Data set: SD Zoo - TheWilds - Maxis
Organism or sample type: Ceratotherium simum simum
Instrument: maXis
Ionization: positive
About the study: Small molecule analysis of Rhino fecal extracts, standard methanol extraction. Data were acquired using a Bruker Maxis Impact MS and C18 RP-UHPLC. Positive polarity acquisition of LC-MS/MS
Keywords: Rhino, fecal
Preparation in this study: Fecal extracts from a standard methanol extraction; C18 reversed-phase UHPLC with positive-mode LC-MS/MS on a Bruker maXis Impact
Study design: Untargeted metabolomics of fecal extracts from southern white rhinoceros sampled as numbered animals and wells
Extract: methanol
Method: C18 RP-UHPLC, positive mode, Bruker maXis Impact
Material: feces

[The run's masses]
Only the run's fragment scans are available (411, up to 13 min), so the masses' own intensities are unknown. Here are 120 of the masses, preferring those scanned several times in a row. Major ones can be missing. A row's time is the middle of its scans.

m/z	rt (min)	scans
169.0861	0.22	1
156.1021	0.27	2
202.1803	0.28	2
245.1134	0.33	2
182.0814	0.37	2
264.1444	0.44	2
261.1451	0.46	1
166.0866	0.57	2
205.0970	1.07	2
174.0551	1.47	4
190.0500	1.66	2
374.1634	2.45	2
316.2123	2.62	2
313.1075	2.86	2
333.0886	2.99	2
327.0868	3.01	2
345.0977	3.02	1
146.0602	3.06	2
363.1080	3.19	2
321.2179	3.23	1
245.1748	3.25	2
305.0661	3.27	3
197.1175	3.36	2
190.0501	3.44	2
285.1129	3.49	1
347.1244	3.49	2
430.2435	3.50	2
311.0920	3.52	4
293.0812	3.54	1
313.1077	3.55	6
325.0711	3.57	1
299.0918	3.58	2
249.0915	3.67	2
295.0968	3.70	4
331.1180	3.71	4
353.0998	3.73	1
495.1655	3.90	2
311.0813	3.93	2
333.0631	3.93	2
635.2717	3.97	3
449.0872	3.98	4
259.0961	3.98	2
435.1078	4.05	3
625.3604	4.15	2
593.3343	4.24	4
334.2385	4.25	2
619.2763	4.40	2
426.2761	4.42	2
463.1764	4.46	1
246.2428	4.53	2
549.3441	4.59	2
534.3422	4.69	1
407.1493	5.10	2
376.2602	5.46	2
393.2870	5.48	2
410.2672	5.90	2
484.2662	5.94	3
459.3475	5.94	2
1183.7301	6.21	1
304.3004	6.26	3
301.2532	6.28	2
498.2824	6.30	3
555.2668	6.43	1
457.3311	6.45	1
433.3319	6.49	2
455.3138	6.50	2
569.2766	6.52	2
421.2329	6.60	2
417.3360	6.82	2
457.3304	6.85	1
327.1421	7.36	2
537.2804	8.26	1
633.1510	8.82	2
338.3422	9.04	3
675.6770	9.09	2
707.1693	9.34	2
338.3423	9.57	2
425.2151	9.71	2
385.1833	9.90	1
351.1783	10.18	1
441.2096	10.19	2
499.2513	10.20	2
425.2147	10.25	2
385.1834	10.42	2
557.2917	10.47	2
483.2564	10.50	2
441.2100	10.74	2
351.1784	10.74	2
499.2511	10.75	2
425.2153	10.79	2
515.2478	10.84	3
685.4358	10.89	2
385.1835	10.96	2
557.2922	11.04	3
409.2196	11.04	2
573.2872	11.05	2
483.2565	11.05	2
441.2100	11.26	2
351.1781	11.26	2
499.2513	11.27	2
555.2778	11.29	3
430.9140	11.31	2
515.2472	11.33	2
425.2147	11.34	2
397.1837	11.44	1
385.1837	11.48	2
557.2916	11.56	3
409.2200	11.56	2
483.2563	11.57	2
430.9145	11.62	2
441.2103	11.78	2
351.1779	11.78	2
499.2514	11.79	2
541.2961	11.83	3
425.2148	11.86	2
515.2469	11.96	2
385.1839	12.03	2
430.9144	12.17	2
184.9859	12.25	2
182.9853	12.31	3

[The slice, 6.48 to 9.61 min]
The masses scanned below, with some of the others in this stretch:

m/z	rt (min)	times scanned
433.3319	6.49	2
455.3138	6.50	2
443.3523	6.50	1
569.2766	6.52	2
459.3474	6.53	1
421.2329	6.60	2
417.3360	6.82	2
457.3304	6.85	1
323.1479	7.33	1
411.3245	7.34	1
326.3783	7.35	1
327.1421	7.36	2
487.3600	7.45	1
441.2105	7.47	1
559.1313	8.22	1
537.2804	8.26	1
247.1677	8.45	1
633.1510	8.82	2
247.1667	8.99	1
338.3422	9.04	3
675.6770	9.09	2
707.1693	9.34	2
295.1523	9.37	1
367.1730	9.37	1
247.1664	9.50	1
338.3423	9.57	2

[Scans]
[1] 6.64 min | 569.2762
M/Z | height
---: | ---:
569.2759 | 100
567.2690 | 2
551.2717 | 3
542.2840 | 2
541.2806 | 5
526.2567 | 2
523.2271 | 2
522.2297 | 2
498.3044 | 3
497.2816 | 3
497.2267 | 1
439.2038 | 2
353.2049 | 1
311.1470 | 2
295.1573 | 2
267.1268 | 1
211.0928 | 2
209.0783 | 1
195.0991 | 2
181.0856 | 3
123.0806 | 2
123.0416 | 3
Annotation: Best ion formula, uncertain: C33H37N4O5+. Confidence 0.56.
Structure candidates for C33H36N4O5 [M+H]+, most likely first:
CCC1(C)C(=O)c2cc3[nH]c(cc4nc(c5c6[nH]c(cc1n2)c(C)c6C(=O)C5)C(CCC(=O)OC)C4C)c(C)c3CO (8%)
CCC1(C)C(=O)c2cc3[nH]c4c(c5nc(cc6[nH]c(cc1n2)c(CO)c6C)C(C)C5CCC(=O)OC)CC(=O)c4c3C (6%)
not listed (86%)
Peaks:
123.0806 C8H11O+
181.0856 C10H13O3+
267.1268 C17H17NO2+•
295.1573 C19H21NO2+•
311.1470 C14H21N3O5+•
439.2038 C28H27N2O3+
497.2816 C32H37N2O3+ (loss of CN2O2)
526.2567 C31H34N4O4+•
541.2806 C32H37N4O4+ (loss of CO)

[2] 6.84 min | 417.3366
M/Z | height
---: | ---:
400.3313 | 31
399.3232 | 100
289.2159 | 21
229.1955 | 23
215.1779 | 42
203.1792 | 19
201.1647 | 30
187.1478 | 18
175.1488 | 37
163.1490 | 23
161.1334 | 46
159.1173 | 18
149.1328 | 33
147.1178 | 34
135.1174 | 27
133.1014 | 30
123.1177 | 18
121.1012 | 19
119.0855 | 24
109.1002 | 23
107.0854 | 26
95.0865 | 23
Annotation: Ion formula C27H45O3+; adduct and structure open. Confidence 1.00.
Peaks:
95.0865 C7H11+
107.0854 C8H11+
119.0855 C9H11+
121.1012 C9H13+
123.1177 C9H15+
133.1014 C10H13+
135.1174 C10H15+
147.1178 C11H15+
149.1328 C11H17+
159.1173 C12H15+
161.1334 C12H17+
163.1490 C12H19+
175.1488 C13H19+
187.1478 C14H19+
201.1647 C15H21+
203.1792 C15H23+
229.1955 C17H25+
289.2159 C19H29O2+

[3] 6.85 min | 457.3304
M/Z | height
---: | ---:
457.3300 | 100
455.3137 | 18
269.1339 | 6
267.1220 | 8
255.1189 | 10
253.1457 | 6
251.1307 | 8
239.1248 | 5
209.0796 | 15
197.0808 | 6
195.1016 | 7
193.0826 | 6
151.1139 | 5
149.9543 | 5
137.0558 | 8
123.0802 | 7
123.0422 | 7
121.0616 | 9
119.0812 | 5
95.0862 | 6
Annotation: Best ion formula, uncertain: C27H46NaO4+. This scan alone may not settle the call.

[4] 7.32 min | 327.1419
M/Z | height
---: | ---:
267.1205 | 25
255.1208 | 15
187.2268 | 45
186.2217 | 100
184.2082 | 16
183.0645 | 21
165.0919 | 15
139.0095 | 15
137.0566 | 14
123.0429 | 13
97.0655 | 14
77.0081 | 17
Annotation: Best ion formula, uncertain: C14H24NaO7+. The call may need more than this one scan.

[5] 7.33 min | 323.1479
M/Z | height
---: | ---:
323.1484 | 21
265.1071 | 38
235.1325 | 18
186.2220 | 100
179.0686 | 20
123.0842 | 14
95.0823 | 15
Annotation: Best ion formula, uncertain: C15H24NaO6+. The call may need more than this one scan.

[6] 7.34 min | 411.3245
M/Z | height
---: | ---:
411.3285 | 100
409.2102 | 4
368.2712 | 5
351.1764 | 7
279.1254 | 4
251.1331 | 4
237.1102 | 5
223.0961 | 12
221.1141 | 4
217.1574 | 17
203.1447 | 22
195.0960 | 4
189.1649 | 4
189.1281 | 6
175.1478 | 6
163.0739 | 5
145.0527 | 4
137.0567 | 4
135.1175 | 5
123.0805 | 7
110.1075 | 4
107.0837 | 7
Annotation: Best ion formula, uncertain: C28H43O2+. This scan alone may not settle the call.

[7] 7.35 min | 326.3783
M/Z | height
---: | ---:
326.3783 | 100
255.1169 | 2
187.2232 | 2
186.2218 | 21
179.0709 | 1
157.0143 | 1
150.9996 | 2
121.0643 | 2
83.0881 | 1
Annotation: Tentatively Didecyl-dimethylammonium, CCCCCCCCCC[N+](C)(C)CCCCCCCCCC or a related isomer (C22H48N, [M]+). This scan alone may not settle the call. Confidence 0.61.
Peaks:
186.2218 C12H28N+
326.3783 C22H48N+ precursor

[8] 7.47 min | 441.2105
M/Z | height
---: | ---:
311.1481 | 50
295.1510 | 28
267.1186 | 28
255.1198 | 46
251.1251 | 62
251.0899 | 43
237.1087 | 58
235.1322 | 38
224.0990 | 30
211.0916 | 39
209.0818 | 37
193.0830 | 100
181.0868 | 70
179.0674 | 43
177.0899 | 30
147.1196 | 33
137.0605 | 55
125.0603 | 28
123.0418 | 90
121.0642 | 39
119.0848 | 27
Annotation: Ion C20H34NaO9+, likely [M+Na]+ of C20H34O9; structure open. This scan alone may not settle the call. Confidence 0.80.
Peaks:
119.0848 C9H11+
121.0642 C8H9O+
125.0603 C7H9O2+
137.0605 C8H9O2+
179.0674 C8H12NaO3+
181.0868 C10H13O3+
193.0830 C9H14NaO3+
209.0818 C11H13O4+
251.0899 C11H16NaO5+
251.1251 C12H20NaO4+
255.1198 C11H20NaO5+
295.1510 C14H24NaO5+
311.1481 C14H24NaO6+

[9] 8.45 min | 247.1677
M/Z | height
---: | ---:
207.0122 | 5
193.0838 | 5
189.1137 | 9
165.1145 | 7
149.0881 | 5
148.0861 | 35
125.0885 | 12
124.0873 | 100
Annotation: Best ion formula, uncertain: C12H19N6+. This scan alone may not settle the call. Confidence 0.85.
Peaks:
124.0873 C6H10N3+
165.1145 C8H13N4+ (loss of C4H6N2)
189.1137 C10H13N4+ (loss of C2H6N2)

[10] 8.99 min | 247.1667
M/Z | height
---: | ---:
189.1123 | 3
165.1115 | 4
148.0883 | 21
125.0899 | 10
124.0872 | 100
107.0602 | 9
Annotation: Best ion formula, uncertain: C12H19N6+. Confidence 0.74.
Peaks:
107.0602 C6H7N2+
124.0872 C6H10N3+

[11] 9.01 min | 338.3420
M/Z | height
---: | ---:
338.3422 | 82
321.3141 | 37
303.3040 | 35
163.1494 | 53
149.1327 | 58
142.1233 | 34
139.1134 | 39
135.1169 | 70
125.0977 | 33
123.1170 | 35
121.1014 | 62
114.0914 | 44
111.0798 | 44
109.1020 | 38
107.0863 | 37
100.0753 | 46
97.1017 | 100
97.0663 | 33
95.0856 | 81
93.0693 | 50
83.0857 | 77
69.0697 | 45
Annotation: Ion C22H44NO+, likely [M+H]+ of C22H43NO; structure open. Confidence 0.97. Class: Fatty Acyls.
Peaks:
69.0697 C5H9+
83.0857 C6H11+
93.0693 C7H9+
95.0856 C7H11+
97.1017 C7H13+
100.0753 C5H10NO+
107.0863 C8H11+
109.1020 C8H13+
111.0798 C7H11O+
114.0914 C6H12NO+
121.1014 C9H13+
123.1170 C9H15+
135.1169 C10H15+
142.1233 C8H16NO+
149.1327 C11H17+
163.1494 C12H19+
303.3040 C22H39+ (loss of H2O + NH3)
338.3422 C22H44NO+ precursor

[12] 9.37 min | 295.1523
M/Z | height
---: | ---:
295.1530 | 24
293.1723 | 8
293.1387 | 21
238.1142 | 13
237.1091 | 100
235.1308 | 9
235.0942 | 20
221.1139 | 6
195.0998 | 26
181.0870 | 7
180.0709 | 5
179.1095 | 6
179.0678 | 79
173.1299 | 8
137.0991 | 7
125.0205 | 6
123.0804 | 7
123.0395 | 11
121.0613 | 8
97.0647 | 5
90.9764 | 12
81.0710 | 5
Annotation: Best ion formula, uncertain: C14H24NaO5+.

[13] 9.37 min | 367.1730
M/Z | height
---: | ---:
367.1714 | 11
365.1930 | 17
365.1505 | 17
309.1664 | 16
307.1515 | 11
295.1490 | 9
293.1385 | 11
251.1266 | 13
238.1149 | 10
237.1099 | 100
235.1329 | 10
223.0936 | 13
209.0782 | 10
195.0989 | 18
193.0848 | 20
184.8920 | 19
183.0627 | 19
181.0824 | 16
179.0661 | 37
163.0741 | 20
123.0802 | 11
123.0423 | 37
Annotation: Ion C17H28NaO7+, likely [M+Na]+ of C17H28O7; structure open. This scan alone may not settle the call. Confidence 0.79.
Peaks:
123.0802 C8H11O+
163.0741 C8H12NaO2+
183.0627 C7H12NaO4+
193.0848 C9H14NaO3+
195.0989 C9H16NaO3+
209.0782 C9H14NaO4+
223.0936 C10H16NaO4+
235.1329 C14H19O3+
251.1266 C12H20NaO4+
293.1385 C16H21O5+
307.1515 C15H24NaO5+ (loss of C2H4O2)
367.1714 C17H28NaO7+ precursor

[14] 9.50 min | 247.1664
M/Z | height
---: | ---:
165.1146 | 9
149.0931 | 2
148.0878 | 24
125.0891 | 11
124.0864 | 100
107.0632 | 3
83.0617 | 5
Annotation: Best ion formula, uncertain: C12H19N6+. Confidence 0.74.
Peaks:
124.0864 C6H10N3+
148.0878 C8H10N3+ (loss of C4H9N3)
165.1146 C8H13N4+ (loss of C4H6N2)

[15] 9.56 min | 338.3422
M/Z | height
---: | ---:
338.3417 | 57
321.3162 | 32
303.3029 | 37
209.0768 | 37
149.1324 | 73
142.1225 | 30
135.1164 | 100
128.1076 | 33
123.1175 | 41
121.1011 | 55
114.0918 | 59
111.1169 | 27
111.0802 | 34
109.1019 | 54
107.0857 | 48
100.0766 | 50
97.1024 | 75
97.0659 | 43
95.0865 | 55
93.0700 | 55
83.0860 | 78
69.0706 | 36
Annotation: Ion C22H44NO+, likely [M+H]+ of C22H43NO; structure open. Confidence 0.95.
Peaks:
69.0706 C5H9+
83.0860 C6H11+
93.0700 C7H9+
95.0865 C7H11+
97.0659 C6H9O+
100.0766 C5H10NO+
107.0857 C8H11+
109.1019 C8H13+
111.0802 C7H11O+
111.1169 C8H15+
114.0918 C6H12NO+
121.1011 C9H13+
123.1175 C9H15+
128.1076 C7H14NO+
135.1164 C10H15+
142.1225 C8H16NO+
149.1324 C11H17+
321.3162 C22H41O+ (loss of NH3)
338.3417 C22H44NO+ precursor

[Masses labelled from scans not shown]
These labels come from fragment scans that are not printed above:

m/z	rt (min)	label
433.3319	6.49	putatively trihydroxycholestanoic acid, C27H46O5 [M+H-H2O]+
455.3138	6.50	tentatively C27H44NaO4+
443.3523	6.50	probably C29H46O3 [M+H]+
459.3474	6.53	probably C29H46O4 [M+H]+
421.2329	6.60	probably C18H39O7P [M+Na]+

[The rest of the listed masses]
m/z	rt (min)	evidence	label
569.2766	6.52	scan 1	tentatively C33H37N4O5+
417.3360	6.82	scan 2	C27H45O3+
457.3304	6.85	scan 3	tentatively C27H46NaO4+
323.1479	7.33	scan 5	tentatively C15H24NaO6+
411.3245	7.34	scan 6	tentatively C28H43O2+
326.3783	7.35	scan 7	tentatively Didecyl-dimethylammonium or an isomer, C22H48N [M]+, usually a lab contaminant
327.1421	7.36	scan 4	tentatively C14H24NaO7+
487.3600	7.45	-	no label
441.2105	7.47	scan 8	probably C20H34O9 [M+Na]+
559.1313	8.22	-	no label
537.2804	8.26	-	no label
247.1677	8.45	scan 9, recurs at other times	tentatively C12H19N6+ (perhaps background, or a peak's tail)
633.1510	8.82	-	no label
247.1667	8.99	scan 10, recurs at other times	tentatively C12H19N6+ (perhaps background, or a peak's tail)
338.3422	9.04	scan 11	probably C22H43NO [M+H]+
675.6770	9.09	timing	probably [2M+H]+ of the molecule that gives 338.3422 (C22H43NO)
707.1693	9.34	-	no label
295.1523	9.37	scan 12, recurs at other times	tentatively C14H24NaO5+ (perhaps background, or a peak's tail)
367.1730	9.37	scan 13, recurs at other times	probably C17H28O7 [M+Na]+ (perhaps background, or a peak's tail)
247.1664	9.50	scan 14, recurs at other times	tentatively C12H19N6+ (perhaps background, or a peak's tail)
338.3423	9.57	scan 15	probably C22H43NO [M+H]+

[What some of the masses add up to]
- At 9.04 min, 2 masses probably come from one molecule, C22H43NO: 338.3422 [M+H]+ and 675.6770 [2M+H]+.